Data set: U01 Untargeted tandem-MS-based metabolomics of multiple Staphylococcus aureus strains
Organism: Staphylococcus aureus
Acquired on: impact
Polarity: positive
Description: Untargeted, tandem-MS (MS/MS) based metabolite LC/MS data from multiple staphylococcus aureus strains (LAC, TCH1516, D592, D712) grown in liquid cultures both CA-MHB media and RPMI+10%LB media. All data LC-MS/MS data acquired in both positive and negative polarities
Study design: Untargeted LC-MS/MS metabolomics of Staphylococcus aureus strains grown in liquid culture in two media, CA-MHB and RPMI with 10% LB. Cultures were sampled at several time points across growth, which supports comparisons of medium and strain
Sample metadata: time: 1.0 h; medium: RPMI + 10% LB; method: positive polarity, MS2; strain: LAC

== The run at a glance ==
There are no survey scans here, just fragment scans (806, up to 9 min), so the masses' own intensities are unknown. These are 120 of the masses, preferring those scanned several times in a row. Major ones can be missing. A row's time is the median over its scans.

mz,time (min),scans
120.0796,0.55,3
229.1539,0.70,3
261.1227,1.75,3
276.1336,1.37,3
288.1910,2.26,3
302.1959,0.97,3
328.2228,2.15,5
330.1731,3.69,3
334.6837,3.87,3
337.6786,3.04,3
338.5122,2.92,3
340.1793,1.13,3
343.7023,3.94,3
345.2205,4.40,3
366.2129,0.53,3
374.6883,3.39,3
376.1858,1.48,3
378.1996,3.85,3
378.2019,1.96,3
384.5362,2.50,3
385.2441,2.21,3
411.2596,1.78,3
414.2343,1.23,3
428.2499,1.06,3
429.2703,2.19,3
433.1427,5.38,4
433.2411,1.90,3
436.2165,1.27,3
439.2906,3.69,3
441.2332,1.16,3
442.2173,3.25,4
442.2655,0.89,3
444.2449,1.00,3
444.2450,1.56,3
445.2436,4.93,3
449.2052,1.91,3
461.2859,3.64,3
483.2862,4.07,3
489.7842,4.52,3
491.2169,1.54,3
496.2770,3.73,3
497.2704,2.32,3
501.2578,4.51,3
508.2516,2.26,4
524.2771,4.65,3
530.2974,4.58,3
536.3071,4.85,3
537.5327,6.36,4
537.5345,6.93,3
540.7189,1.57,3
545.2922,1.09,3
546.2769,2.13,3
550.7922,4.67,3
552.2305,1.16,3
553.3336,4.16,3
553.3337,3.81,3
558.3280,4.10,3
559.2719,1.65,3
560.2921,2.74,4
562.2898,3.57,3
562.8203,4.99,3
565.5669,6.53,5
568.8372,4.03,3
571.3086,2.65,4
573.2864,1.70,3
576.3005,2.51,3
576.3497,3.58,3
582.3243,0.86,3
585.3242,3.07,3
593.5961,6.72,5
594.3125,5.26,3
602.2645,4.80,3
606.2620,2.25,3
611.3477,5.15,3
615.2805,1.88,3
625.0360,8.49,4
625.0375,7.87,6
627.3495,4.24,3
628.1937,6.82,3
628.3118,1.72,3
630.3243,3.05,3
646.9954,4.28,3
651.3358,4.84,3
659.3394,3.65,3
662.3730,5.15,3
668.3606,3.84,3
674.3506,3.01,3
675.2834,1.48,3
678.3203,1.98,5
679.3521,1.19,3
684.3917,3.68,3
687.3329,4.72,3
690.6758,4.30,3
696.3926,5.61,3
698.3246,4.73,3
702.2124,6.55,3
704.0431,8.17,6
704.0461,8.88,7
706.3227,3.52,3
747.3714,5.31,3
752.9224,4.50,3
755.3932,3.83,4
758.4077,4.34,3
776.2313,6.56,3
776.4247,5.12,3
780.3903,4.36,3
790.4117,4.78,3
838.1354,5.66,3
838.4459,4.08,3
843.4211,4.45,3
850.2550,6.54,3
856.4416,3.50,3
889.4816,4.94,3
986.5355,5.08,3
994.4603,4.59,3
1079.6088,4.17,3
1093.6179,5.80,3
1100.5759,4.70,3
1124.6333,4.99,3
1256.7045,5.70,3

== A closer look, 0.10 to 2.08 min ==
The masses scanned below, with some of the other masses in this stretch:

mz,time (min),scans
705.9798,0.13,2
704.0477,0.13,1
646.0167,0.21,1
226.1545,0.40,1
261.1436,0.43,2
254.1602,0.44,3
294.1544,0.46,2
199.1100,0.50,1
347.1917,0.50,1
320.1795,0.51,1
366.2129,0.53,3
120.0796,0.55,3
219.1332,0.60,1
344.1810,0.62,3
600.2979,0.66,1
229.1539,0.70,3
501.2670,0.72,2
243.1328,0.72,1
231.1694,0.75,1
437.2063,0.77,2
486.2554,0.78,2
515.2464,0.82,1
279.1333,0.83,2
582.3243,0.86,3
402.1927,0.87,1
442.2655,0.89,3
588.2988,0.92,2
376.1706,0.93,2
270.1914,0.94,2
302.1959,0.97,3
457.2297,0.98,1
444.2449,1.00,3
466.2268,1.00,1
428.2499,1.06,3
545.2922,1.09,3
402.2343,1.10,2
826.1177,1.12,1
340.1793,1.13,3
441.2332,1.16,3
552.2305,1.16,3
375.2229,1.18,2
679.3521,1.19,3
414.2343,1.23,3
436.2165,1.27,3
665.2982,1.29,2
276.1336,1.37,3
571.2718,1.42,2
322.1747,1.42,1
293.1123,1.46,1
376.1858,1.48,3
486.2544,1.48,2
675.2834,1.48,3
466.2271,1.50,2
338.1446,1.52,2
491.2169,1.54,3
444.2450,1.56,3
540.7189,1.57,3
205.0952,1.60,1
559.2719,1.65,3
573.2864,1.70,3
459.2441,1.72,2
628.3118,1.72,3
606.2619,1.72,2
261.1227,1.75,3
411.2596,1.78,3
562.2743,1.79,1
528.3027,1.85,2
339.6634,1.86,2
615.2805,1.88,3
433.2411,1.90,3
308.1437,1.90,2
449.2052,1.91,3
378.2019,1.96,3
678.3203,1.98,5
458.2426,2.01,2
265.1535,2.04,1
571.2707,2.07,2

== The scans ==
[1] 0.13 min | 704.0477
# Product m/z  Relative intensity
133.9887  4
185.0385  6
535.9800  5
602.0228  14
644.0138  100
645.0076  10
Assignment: Ion C18H21F3N3O23+; neutral C18H20F3N3O23, RDBE 9; structure open.
Annotated peaks: 133.9887 = C3HFNO4+; 645.0076 = C16H16F3N2O22+

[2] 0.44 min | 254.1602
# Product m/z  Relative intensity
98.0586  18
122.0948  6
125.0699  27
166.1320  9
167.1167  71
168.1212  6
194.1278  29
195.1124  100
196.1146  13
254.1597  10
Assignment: Tentatively Verpacamide A, NC(N)=NCCCC1NC(=O)C2CCCN2C1=O or a related isomer (C11H19N5O2, [M+H]+). Estimated probability 0.67.
Annotated peaks: 98.0586 = C5H8NO+; 122.0948 = C8H12N+; 125.0699 = C6H9N2O+; 166.1320 = C9H16N3+; 167.1167 = C9H15N2O+; 194.1278 = C10H16N3O+; 195.1124 = C10H15N2O2+

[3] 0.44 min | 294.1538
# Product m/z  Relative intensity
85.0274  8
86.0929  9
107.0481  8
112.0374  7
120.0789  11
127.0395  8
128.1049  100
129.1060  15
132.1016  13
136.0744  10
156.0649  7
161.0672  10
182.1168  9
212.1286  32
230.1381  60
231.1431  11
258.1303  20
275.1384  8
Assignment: C12H24NO7+; most likely C12H23NO7 as [M+H]+. No structure assigned. Estimated probability 0.95.
Annotated peaks: 85.0274 = C4H5O2+; 107.0481 = C7H7O+; 112.0374 = C5H6NO2+; 120.0789 = C8H10N+; 127.0395 = C6H7O3+; 128.1049 = C7H14NO+; 132.1016 = C6H14NO2+; 136.0744 = C8H10NO+; 156.0649 = C7H10NO3+; 182.1168 = C10H16NO2+; 212.1286 = C11H18NO3+; 230.1381 = C11H20NO4+; 258.1303 = C12H20NO5+
Ranked candidates for C12H23NO7 [M+H]+: CC(C)CC(NC(C=O)C(O)C(O)C(O)CO)C(=O)O (15%); CCC(C)C(NC(C=O)C(O)C(O)C(O)CO)C(=O)O (in silico) (5%); none of these (80%)

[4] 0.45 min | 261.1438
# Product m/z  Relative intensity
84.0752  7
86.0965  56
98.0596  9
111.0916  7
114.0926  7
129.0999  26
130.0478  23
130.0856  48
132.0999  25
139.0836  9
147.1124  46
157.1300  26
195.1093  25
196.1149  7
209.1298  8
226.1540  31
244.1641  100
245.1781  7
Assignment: C11H21N2O5+; most likely C11H20N2O5 as [M+H]+. No structure assigned. A better scan would help confirm this. Estimated probability 0.83.
Annotated peaks: 86.0965 = C5H12N+; 98.0596 = C5H8NO+; 111.0916 = C6H11N2+; 130.0478 = C5H8NO3+; 130.0856 = C6H12NO2+; 132.0999 = C6H14NO2+; 147.1124 = C6H15N2O2+

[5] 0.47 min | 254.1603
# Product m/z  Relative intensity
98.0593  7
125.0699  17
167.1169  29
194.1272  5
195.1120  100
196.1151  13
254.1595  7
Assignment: Tentatively Verpacamide A, NC(N)=NCCCC1NC(=O)C2CCCN2C1=O or a related isomer (C11H19N5O2, [M+H]+). Estimated probability 0.68.
Annotated peaks: 98.0593 = C5H8NO+; 125.0699 = C6H9N2O+; 167.1169 = C9H15N2O+; 194.1272 = C10H16N3O+; 195.1120 = C10H15N2O2+; 254.1595 = C11H20N5O2+ (precursor)

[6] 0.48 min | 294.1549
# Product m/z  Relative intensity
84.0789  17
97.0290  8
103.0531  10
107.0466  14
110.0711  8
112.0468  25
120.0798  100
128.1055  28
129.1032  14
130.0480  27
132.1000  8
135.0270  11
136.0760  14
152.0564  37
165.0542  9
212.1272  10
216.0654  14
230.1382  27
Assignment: C12H24NO7+; most likely C12H23NO7 as [M+H]+. No structure assigned. A better scan would help confirm this. Estimated probability 0.81.
Annotated peaks: 97.0290 = C5H5O2+; 103.0531 = C8H7+; 120.0798 = C8H10N+; 128.1055 = C7H14NO+; 130.0480 = C5H8NO3+; 132.1000 = C6H14NO2+; 135.0270 = C4H7O5+; 136.0760 = C8H10NO+; 165.0542 = C9H9O3+; 212.1272 = C11H18NO3+; 230.1382 = C11H20NO4+

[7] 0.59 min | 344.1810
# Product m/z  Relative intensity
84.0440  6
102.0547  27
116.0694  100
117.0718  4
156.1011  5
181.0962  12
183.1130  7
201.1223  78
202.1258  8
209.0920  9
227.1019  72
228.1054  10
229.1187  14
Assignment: Tentatively Glu-Val-Pro, CC(C)C(NC(=O)C(N)CCC(=O)O)C(=O)N1CCCC1C(=O)O or a related isomer (C15H25N3O6, [M+H]+). Estimated probability 0.56.
Annotated peaks: 84.0440 = C4H6NO+; 102.0547 = C4H8NO2+; 116.0694 = C5H10NO2+; 156.1011 = C8H14NO2+; 181.0962 = C9H13N2O2+; 183.1130 = C9H15N2O2+; 201.1223 = C9H17N2O3+; 209.0920 = C10H13N2O3+; 227.1019 = C10H15N2O4+; 229.1187 = C10H17N2O4+

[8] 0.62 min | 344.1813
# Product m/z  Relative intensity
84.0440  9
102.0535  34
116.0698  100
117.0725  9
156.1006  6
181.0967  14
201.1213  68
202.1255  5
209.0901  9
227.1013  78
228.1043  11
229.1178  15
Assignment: Tentatively Glu-Val-Pro, CC(C)C(NC(=O)C(N)CCC(=O)O)C(=O)N1CCCC1C(=O)O or a related isomer (C15H25N3O6, [M+H]+). Estimated probability 0.55.
Annotated peaks: 84.0440 = C4H6NO+; 102.0535 = C4H8NO2+; 116.0698 = C5H10NO2+; 156.1006 = C8H14NO2+; 181.0967 = C9H13N2O2+; 201.1213 = C9H17N2O3+; 209.0901 = C10H13N2O3+; 227.1013 = C10H15N2O4+; 229.1178 = C10H17N2O4+

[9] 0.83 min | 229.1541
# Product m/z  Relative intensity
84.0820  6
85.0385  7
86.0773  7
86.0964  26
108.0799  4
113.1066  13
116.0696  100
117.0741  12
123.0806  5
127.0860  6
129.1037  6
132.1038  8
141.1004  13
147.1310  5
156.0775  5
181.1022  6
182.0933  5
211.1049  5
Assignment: C11H21N2O3+; most likely C11H20N2O3 as [M+H]+. No structure assigned. Estimated probability 0.89.
Annotated peaks: 85.0385 = C3H5N2O+; 86.0964 = C5H12N+; 108.0799 = C7H10N+; 113.1066 = C6H13N2+; 116.0696 = C5H10NO2+; 123.0806 = C8H11O+; 127.0860 = C6H11N2O+; 141.1004 = C7H13N2O+

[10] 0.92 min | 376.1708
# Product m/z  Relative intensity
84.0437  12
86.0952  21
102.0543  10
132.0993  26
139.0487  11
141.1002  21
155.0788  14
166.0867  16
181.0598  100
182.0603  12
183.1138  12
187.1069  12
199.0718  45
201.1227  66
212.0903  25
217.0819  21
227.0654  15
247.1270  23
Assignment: Tentatively Glu-Asp-Leu, CC(C)CC(NC(=O)C(CC(=O)O)NC(=O)C(N)CCC(=O)O)C(=O)O or a related isomer (C15H25N3O8, [M+H]+). Estimated probability 0.50. Class: Polypeptides.
Annotated peaks: 84.0437 = C4H6NO+; 86.0952 = C5H12N+; 102.0543 = C4H8NO2+; 139.0487 = C6H7N2O2+; 141.1002 = C7H13N2O+; 166.0867 = C9H12NO2+; 181.0598 = C8H9N2O3+; 187.1069 = C8H15N2O3+; 199.0718 = C8H11N2O4+; 201.1227 = C9H17N2O3+; 212.0903 = C10H14NO4+; 217.0819 = C8H13N2O5+; 227.0654 = C9H11N2O5+; 247.1270 = C10H19N2O5+
Ranked candidates for C15H25N3O8 [M+H]+: Glu-Asp-Leu, CC(C)CC(NC(=O)C(CC(=O)O)NC(=O)C(N)CCC(=O)O)C(=O)O (18%); Glu-Asp-Ile, CCC(C)C(NC(=O)C(CC(=O)O)NC(=O)C(N)CCC(=O)O)C(=O)O (8%); none of these (74%)

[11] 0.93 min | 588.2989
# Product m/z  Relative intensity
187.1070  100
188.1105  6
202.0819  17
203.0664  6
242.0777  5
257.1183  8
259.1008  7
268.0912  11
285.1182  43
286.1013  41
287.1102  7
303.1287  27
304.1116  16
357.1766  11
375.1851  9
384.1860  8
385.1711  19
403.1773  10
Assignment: Best ion formula, uncertain: C24H42N7O10+. Estimated probability 0.61.
Annotated peaks: 187.1070 = C8H15N2O3+; 375.1851 = C15H27N4O7+

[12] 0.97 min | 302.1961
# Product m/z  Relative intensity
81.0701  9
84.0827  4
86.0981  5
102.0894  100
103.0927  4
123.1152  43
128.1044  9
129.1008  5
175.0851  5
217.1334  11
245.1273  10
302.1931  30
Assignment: Fragments with one fitting formula: 81.0701 C6H9+.

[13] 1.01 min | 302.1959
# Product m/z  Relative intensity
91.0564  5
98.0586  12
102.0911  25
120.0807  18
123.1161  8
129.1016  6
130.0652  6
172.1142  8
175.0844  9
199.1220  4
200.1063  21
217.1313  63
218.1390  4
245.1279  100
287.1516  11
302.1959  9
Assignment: Ion formula C15H28NO5+; adduct and structure open. A better scan would help confirm this. Estimated probability 0.98.
Annotated peaks: 98.0586 = C5H8NO+; 102.0911 = C5H12NO+; 120.0807 = C8H10N+; 123.1161 = C9H15+; 130.0652 = C9H8N+; 200.1063 = C13H14NO+; 218.1390 = C10H20NO4+; 302.1959 = C15H28NO5+ (precursor)

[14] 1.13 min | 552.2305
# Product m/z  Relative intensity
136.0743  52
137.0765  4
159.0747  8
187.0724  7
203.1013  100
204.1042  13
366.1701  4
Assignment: Tentatively CC(NC(=O)C(N)CC(=O)O)C(=O)NC(Cc1ccc(O)cc1)C(=O)N1CCCC1C(=O)NC(CO)C(=O)O or a related isomer (C24H33N5O10, [M+H]+). Estimated probability 0.55. Class: Polypeptides.
Annotated peaks: 136.0743 = C8H10NO+; 159.0747 = C6H11N2O3+; 203.1013 = C8H15N2O4+; 366.1701 = C22H24NO4+

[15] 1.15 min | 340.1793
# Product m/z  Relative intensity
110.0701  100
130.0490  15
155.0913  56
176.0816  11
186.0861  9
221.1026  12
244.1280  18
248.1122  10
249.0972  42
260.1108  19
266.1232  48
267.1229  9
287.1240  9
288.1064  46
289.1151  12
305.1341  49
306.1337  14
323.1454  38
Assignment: Likely metal adduct ion. Estimated probability 0.62.

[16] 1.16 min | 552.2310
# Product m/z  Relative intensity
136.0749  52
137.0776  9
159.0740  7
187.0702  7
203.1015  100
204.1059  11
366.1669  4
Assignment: Tentatively CC(NC(=O)C(N)CC(=O)O)C(=O)NC(Cc1ccc(O)cc1)C(=O)N1CCCC1C(=O)NC(CO)C(=O)O or a related isomer (C24H33N5O10, [M+H]+). Estimated probability 0.55.
Annotated peaks: 136.0749 = C8H10NO+; 187.0702 = C7H11N2O4+; 203.1015 = C8H15N2O4+

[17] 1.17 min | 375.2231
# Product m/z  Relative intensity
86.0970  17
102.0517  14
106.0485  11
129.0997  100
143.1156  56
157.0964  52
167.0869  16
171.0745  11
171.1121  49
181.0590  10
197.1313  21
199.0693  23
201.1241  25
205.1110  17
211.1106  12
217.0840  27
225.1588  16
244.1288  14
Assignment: C16H31N4O6+; most likely C16H30N4O6 as [M+H]+. No structure assigned. A better scan would help confirm this. Estimated probability 0.73.
Annotated peaks: 86.0970 = C5H12N+; 106.0485 = C3H8NO3+; 157.0964 = C7H13N2O2+; 171.0745 = C7H11N2O3+; 171.1121 = C8H15N2O2+; 181.0590 = C8H9N2O3+; 199.0693 = C8H11N2O4+; 201.1241 = C9H17N2O3+; 217.0840 = C13H13O3+; 225.1588 = C12H21N2O2+; 244.1288 = C10H18N3O4+

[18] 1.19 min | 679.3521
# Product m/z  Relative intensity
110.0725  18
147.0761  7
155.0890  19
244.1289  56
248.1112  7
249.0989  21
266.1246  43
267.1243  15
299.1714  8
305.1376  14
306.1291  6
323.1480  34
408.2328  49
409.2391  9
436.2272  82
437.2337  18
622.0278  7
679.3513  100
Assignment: C29H47N10O9+; most likely C29H46N10O9 as [M+H]+. No structure assigned. Estimated probability 0.92. Class: Polypeptides. A better scan would help confirm this.
Annotated peaks: 147.0761 = C5H11N2O3+; 266.1246 = C11H16N5O3+; 679.3513 = C29H47N10O9+ (precursor)
Ranked candidates for C29H46N10O9 [M+H]+: CC(C)CC(NC(=O)CNC(=O)C(CCC(N)=O)NC(=O)C(N)Cc1cnc[nH]1)C(=O)N1CCCC1C(=O)NC(CCC(N)=O)C(=O)O (42%); CCC(C)C(NC(=O)CNC(=O)C(CCC(N)=O)NC(=O)C(N)Cc1cnc[nH]1)C(=O)N1CCCC1C(=O)NC(CCC(N)=O)C(=O)O (in silico) (5%); none of these (53%)

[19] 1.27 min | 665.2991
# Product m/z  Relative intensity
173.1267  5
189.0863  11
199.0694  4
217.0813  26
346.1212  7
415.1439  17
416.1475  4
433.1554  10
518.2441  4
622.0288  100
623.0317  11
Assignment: C26H45N6O14+; most likely C26H44N6O14 as [M+H]+. No structure assigned. Much of the strong signal is not assigned to this ion.

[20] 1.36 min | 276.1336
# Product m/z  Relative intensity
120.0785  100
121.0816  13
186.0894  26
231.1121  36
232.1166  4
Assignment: Tentatively Cyclo(S-Phe-S-Gln), NC(=O)CCC1NC(=O)C(Cc2ccccc2)NC1=O or a related isomer (C14H17N3O3, [M+H]+). Estimated probability 0.64. Class: Carboxylic acids and derivatives.
Annotated peaks: 186.0894 = C12H12NO+; 231.1121 = C13H15N2O2+

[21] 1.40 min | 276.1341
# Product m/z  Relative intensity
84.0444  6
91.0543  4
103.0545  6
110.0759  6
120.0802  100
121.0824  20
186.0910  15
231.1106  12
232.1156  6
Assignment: Tentatively Cyclo(S-Phe-S-Gln), NC(=O)CCC1NC(=O)C(Cc2ccccc2)NC1=O or a related isomer (C14H17N3O3, [M+H]+). Estimated probability 0.63.
Annotated peaks: 84.0444 = C4H6NO+; 91.0543 = C7H7+; 103.0545 = C8H7+; 120.0802 = C8H10N+; 186.0910 = C12H12NO+; 231.1106 = C13H15N2O2+

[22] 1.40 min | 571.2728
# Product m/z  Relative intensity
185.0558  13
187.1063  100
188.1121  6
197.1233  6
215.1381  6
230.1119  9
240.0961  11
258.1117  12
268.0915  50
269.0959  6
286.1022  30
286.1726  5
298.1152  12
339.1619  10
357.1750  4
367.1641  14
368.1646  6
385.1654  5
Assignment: C24H39N6O10+; most likely C24H38N6O10 as [M+H]+. No structure assigned. Estimated probability 0.79.
Annotated peaks: 187.1063 = C8H15N2O3+; 197.1233 = C5H17N4O4+; 215.1381 = C10H19N2O3+; 230.1119 = C9H16N3O4+; 240.0961 = C10H14N3O4+; 258.1117 = C15H16NO3+; 268.0915 = C11H14N3O5+; 286.1022 = C11H16N3O6+; 367.1641 = C21H23N2O4+

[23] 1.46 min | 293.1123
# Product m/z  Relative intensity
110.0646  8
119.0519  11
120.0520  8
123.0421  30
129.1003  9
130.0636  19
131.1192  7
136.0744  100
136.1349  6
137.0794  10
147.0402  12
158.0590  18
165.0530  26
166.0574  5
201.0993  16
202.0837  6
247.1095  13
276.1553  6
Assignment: Best ion formula, uncertain: C14H17N2O5+. Estimated probability 0.84.
Annotated peaks: 123.0421 = C7H7O2+; 129.1003 = C6H13N2O+; 130.0636 = C9H8N+; 136.0744 = C8H10NO+; 147.0402 = C4H7N2O4+; 158.0590 = C10H8NO+; 165.0530 = C9H9O3+; 202.0837 = C12H12NO2+
Ranked candidates for C14H18N2O6 [M+H-H2O]+: Glutamyltyrosine, NC(CCC(=O)NC(Cc1ccc(O)cc1)C(=O)O)C(=O)O (21%); none of these (79%)

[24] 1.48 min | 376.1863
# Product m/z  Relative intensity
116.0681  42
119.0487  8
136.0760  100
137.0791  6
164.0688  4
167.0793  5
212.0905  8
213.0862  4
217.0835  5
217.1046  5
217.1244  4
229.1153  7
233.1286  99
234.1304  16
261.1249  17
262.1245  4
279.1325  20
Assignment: Tentatively Pro-Tyr-Pro, O=C(NC(Cc1ccc(O)cc1)C(=O)N1CCCC1C(=O)O)C1CCCN1 or a related isomer (C19H25N3O5, [M+H]+). Estimated probability 0.61.
Annotated peaks: 119.0487 = C8H7O+; 136.0760 = C8H10NO+; 164.0688 = C9H10NO2+; 167.0793 = C8H11N2O2+; 212.0905 = C10H14NO4+; 213.0862 = C9H13N2O4+; 229.1153 = C10H17N2O4+; 233.1286 = C13H17N2O2+; 279.1325 = C14H19N2O4+

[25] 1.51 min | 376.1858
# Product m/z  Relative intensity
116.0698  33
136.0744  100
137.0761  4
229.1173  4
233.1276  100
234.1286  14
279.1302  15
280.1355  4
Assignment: Tentatively Pro-Tyr-Pro, O=C(NC(Cc1ccc(O)cc1)C(=O)N1CCCC1C(=O)O)C1CCCN1 or a related isomer (C19H25N3O5, [M+H]+). Estimated probability 0.62.
Annotated peaks: 116.0698 = C5H10NO2+; 136.0744 = C8H10NO+; 229.1173 = C10H17N2O4+; 233.1276 = C13H17N2O2+; 279.1302 = C14H19N2O4+

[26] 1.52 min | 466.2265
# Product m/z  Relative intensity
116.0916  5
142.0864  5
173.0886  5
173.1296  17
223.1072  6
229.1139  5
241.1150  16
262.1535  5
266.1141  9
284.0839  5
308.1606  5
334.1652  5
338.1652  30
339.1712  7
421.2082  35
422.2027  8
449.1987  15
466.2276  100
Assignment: C19H33N5NaO7+; most likely C19H33N5O7 as [M+Na]+. No structure assigned. A better scan would help confirm this. Estimated probability 0.92.
Annotated peaks: 142.0864 = C7H12NO2+; 173.0886 = C5H14N2NaO3+; 449.1987 = C19H30N4NaO7+; 466.2276 = C19H33N5NaO7+ (precursor)

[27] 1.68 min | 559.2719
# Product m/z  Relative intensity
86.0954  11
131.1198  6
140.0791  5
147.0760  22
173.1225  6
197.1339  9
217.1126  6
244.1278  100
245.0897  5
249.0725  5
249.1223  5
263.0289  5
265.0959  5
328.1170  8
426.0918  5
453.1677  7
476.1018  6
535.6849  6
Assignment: C23H39N6O10+; most likely C23H38N6O10 as [M+H]+. No structure assigned. Estimated probability 0.89. Class: Polypeptides. A better scan would help confirm this.
Annotated peaks: 86.0954 = C5H12N+; 147.0760 = C5H11N2O3+; 244.1278 = C10H18N3O4+; 245.0897 = C13H13N2O3+; 249.1223 = C13H17N2O3+; 265.0959 = C16H13N2O2+

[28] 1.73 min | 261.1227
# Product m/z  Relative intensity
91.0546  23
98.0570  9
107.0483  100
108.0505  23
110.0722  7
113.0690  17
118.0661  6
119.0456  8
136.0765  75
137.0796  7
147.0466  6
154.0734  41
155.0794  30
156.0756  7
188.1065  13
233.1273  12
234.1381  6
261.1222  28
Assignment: Likely cyclo(tyrosyl-prolyl), O=C1NC(Cc2ccc(O)cc2)C(=O)N2CCCC12 or a close isomer (C14H16N2O3, [M+H]+). Estimated probability 0.85. Class: Carboxylic acids and derivatives.
Annotated peaks: 91.0546 = C7H7+; 107.0483 = C7H7O+; 113.0690 = C5H9N2O+; 119.0456 = C3H7N2O3+; 155.0794 = C7H11N2O2+; 188.1065 = C12H14NO+; 233.1273 = C13H17N2O2+; 261.1222 = C14H17N2O3+ (precursor)

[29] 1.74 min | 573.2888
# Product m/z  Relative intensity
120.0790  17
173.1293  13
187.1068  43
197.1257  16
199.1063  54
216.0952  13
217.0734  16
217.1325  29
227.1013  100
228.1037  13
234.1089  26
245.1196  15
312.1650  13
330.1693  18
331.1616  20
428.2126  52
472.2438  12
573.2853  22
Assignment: C24H41N6O10+; most likely C24H40N6O10 as [M+H]+. No structure assigned. A better scan would help confirm this. Estimated probability 0.86.
Annotated peaks: 120.0790 = C8H10N+; 187.1068 = C8H15N2O3+; 199.1063 = C9H15N2O3+; 217.0734 = C15H9N2+; 217.1325 = C13H17N2O+; 330.1693 = C19H24NO4+; 573.2853 = C24H41N6O10+ (precursor)

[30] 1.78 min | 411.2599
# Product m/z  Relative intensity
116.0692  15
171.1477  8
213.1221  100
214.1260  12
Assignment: Likely CC(C)C(N)C(=O)NC(C(=O)N1CCCC1C(=O)N1CCCC1C(=O)O)C(C)C or a close isomer (C20H34N4O5, [M+H]+). Estimated probability 0.78.
Annotated peaks: 116.0692 = C5H10NO2+; 171.1477 = C9H19N2O+; 213.1221 = C10H17N2O3+

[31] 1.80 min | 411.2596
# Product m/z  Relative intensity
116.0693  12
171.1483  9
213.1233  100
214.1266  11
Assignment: Likely CC(C)C(N)C(=O)NC(C(=O)N1CCCC1C(=O)N1CCCC1C(=O)O)C(C)C or a close isomer (C20H34N4O5, [M+H]+). Estimated probability 0.78. Class: Polypeptides.
Annotated peaks: 116.0693 = C5H10NO2+; 171.1483 = C9H19N2O+; 213.1233 = C10H17N2O3+

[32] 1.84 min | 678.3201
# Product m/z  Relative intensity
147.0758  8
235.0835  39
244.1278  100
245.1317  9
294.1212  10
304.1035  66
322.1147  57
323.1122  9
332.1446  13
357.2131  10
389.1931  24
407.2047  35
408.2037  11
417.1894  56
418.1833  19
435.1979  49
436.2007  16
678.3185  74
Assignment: Best ion formula, uncertain: C29H44N9O10+. Estimated probability 0.61.
Annotated peaks: 147.0758 = C5H11N2O3+; 678.3185 = C29H44N9O10+ (precursor)

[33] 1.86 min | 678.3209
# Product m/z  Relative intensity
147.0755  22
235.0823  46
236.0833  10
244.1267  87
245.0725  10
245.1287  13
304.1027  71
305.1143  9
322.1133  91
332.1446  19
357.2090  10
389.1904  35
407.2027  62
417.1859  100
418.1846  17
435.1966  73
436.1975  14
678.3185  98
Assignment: Best ion formula, uncertain: C29H44N9O10+. Estimated probability 0.61.
Annotated peaks: 147.0755 = C5H11N2O3+; 235.0823 = C10H11N4O3+; 678.3185 = C29H44N9O10+ (precursor)

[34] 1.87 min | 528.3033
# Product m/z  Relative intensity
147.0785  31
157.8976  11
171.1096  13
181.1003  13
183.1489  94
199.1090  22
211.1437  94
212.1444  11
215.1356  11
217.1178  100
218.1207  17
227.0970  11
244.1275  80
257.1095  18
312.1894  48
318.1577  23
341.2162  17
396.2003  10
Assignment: C24H42N5O8+; most likely C24H41N5O8 as [M+H]+. No structure assigned. Estimated probability 0.90.
Annotated peaks: 181.1003 = C14H13+; 183.1489 = C10H19N2O+; 211.1437 = C11H19N2O2+; 217.1178 = C9H17N2O4+; 227.0970 = C5H15N4O6+; 244.1275 = C10H18N3O4+; 312.1894 = C15H26N3O4+; 318.1577 = C8H24N5O8+

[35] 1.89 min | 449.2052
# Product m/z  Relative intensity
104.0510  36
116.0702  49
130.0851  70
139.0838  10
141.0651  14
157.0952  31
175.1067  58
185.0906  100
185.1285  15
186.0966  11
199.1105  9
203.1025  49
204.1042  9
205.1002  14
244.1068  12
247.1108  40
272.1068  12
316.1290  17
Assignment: Tentatively CSCCC(NC(=O)C(NC(=O)C(N)C(C)O)C(C)O)C(=O)N1CCCC1C(=O)O or a related isomer (C18H32N4O7S, [M+H]+). Estimated probability 0.59.
Annotated peaks: 104.0510 = C4H10NS+; 116.0702 = C5H10NO2+; 130.0851 = C6H12NO2+; 141.0651 = C6H9N2O2+; 157.0952 = C7H13N2O2+; 175.1067 = C7H15N2O3+; 185.0906 = C8H13N2O3+; 185.1285 = C9H17N2O2+; 199.1105 = C14H15O+; 203.1025 = C8H15N2O4+; 244.1068 = C13H14N3O2+; 247.1108 = C10H19N2O3S+

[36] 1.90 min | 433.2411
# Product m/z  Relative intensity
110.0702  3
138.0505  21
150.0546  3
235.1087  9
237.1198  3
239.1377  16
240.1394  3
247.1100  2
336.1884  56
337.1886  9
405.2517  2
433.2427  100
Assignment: Tentatively CC(C)C(N)C(=O)NC(C(=O)N1CCCC1C(=O)N1CCCC1C(=O)O)C(C)C or a related isomer (C20H34N4O5, [M+Na]+). Estimated probability 0.62.
Annotated peaks: 110.0702 = C5H8N3+; 150.0546 = C8H8NO2+; 247.1100 = C18H15O+; 433.2427 = C20H34N4NaO5+ (precursor)

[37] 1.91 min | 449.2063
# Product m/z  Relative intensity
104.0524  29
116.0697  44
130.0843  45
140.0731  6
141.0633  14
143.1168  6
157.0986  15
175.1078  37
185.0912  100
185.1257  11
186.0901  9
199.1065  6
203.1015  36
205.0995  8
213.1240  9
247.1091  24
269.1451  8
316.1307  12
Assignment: Tentatively CSCCC(NC(=O)C(NC(=O)C(N)C(C)O)C(C)O)C(=O)N1CCCC1C(=O)O or a related isomer (C18H32N4O7S, [M+H]+). Estimated probability 0.58. Class: Carboxylic acids and derivatives.
Annotated peaks: 104.0524 = C4H10NS+; 116.0697 = C5H10NO2+; 143.1168 = C7H15N2O+; 175.1078 = C7H15N2O3+; 185.0912 = C8H13N2O3+; 186.0901 = C12H12NO+; 199.1065 = C9H15N2O3+; 203.1015 = C8H15N2O4+; 213.1240 = C10H17N2O3+; 247.1091 = C10H19N2O3S+; 269.1451 = C8H21N4O6+; 316.1307 = C13H22N3O4S+

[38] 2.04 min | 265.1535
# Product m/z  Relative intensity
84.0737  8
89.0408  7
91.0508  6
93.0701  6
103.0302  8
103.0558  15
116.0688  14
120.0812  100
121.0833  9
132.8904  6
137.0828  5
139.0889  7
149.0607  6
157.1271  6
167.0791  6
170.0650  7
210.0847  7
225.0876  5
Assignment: C14H21N2O3+; most likely C14H20N2O3 as [M+H]+. No structure assigned. Estimated probability 0.94. Class: Carboxylic acids and derivatives.
Annotated peaks: 91.0508 = C2H7N2O2+; 93.0701 = C7H9+; 116.0688 = C5H10NO2+; 120.0812 = C8H10N+

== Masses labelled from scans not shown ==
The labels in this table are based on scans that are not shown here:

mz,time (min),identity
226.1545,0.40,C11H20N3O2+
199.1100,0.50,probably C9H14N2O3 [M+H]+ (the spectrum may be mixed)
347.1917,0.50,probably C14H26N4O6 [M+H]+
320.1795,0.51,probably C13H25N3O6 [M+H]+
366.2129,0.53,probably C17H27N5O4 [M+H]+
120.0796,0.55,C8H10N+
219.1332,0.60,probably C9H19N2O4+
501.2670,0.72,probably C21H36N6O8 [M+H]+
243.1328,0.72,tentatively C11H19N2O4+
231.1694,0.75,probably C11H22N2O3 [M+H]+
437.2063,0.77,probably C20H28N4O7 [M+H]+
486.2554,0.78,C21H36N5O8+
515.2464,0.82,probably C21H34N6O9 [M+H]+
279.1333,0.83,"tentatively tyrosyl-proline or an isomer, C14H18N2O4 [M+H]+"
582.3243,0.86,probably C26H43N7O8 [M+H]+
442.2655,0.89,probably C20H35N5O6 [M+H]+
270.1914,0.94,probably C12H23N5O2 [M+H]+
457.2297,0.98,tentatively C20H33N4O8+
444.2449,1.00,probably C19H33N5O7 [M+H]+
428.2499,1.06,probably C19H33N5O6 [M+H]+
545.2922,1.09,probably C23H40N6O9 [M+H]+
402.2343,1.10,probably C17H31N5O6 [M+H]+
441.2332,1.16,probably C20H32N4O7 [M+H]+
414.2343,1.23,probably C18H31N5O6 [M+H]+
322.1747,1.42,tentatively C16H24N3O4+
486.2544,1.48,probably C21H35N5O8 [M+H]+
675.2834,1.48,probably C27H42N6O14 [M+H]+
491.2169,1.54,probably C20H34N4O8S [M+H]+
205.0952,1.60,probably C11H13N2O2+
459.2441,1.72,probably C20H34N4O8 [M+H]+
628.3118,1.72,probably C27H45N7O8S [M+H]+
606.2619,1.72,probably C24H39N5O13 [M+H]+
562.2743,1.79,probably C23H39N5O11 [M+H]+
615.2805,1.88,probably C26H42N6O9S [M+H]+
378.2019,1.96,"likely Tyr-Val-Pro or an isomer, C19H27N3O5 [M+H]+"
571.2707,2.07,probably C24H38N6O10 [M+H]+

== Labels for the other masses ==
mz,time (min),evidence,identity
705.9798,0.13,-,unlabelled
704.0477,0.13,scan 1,C18H21F3N3O23+
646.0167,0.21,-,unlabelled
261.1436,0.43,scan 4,probably C11H20N2O5 [M+H]+
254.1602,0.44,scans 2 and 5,"tentatively Verpacamide A or an isomer, C11H19N5O2 [M+H]+"
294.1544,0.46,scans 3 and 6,probably C12H23NO7 [M+H]+
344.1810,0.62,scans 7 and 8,"tentatively Glu-Val-Pro or an isomer, C15H25N3O6 [M+H]+"
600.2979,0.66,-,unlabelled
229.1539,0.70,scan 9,probably C11H20N2O3 [M+H]+
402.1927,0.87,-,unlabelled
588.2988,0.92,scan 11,tentatively C24H42N7O10+
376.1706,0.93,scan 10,"tentatively Glu-Asp-Leu or an isomer, C15H25N3O8 [M+H]+"
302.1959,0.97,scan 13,probably C15H28NO5+
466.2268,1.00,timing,probably [M+Na]+ of the molecule that gives 444.2449 (C19H33N5O7)
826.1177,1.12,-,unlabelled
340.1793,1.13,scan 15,probably a metal adduct ion
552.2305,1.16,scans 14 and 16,"tentatively CC(NC(=O)C(N)CC(=O)O)C(=O)NC(Cc1ccc(O)cc1)C(=O)N1CCCC1C(=O)NC(CO)C(=O)O or an isomer, C24H33N5O10 [M+H]+"
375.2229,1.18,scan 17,probably C16H30N4O6 [M+H]+
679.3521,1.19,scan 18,probably C29H46N10O9 [M+H]+
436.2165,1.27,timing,probably [M+Na]+ of the molecule that gives 414.2343 (C18H31N5O6)
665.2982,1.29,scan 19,probably C26H44N6O14 [M+H]+ (the spectrum may be mixed)
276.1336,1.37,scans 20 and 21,"tentatively Cyclo(S-Phe-S-Gln) or an isomer, C14H17N3O3 [M+H]+"
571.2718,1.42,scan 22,probably C24H38N6O10 [M+H]+
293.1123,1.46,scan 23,tentatively C14H17N2O5+
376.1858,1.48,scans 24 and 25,"tentatively Pro-Tyr-Pro or an isomer, C19H25N3O5 [M+H]+"
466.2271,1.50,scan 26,probably C19H33N5O7 [M+Na]+
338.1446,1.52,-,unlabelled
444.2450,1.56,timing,probably [M+H]+ of the molecule that gives 466.2271 (C19H33N5O7)
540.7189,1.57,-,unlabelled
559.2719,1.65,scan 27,probably C23H38N6O10 [M+H]+
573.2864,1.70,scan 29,probably C24H40N6O10 [M+H]+
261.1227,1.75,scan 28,"likely cyclo(tyrosyl-prolyl) or an isomer, C14H16N2O3 [M+H]+"
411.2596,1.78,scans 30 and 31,"likely CC(C)C(N)C(=O)NC(C(=O)N1CCCC1C(=O)N1CCCC1C(=O)O)C(C)C or an isomer, C20H34N4O5 [M+H]+"
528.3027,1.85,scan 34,probably C24H41N5O8 [M+H]+
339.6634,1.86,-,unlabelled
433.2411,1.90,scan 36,"tentatively CC(C)C(N)C(=O)NC(C(=O)N1CCCC1C(=O)N1CCCC1C(=O)O)C(C)C or an isomer, C20H34N4O5 [M+Na]+"
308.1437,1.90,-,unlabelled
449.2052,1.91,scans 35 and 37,"tentatively CSCCC(NC(=O)C(NC(=O)C(N)C(C)O)C(C)O)C(=O)N1CCCC1C(=O)O or an isomer, C18H32N4O7S [M+H]+"
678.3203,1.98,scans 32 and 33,tentatively C29H44N9O10+
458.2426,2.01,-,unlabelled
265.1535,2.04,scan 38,probably C14H20N2O3 [M+H]+

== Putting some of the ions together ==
- At 1.00 min, 2 masses probably come from one molecule, C19H33N5O7: 444.2449 [M+H]+ and 466.2268 [M+Na]+.
- At 1.23 min, 2 masses probably come from one molecule, C18H31N5O6: 414.2343 [M+H]+ and 436.2165 [M+Na]+.
- At 1.50 min, 2 masses probably come from one molecule, C19H33N5O7: 466.2271 [M+Na]+ and 444.2450 [M+H]+.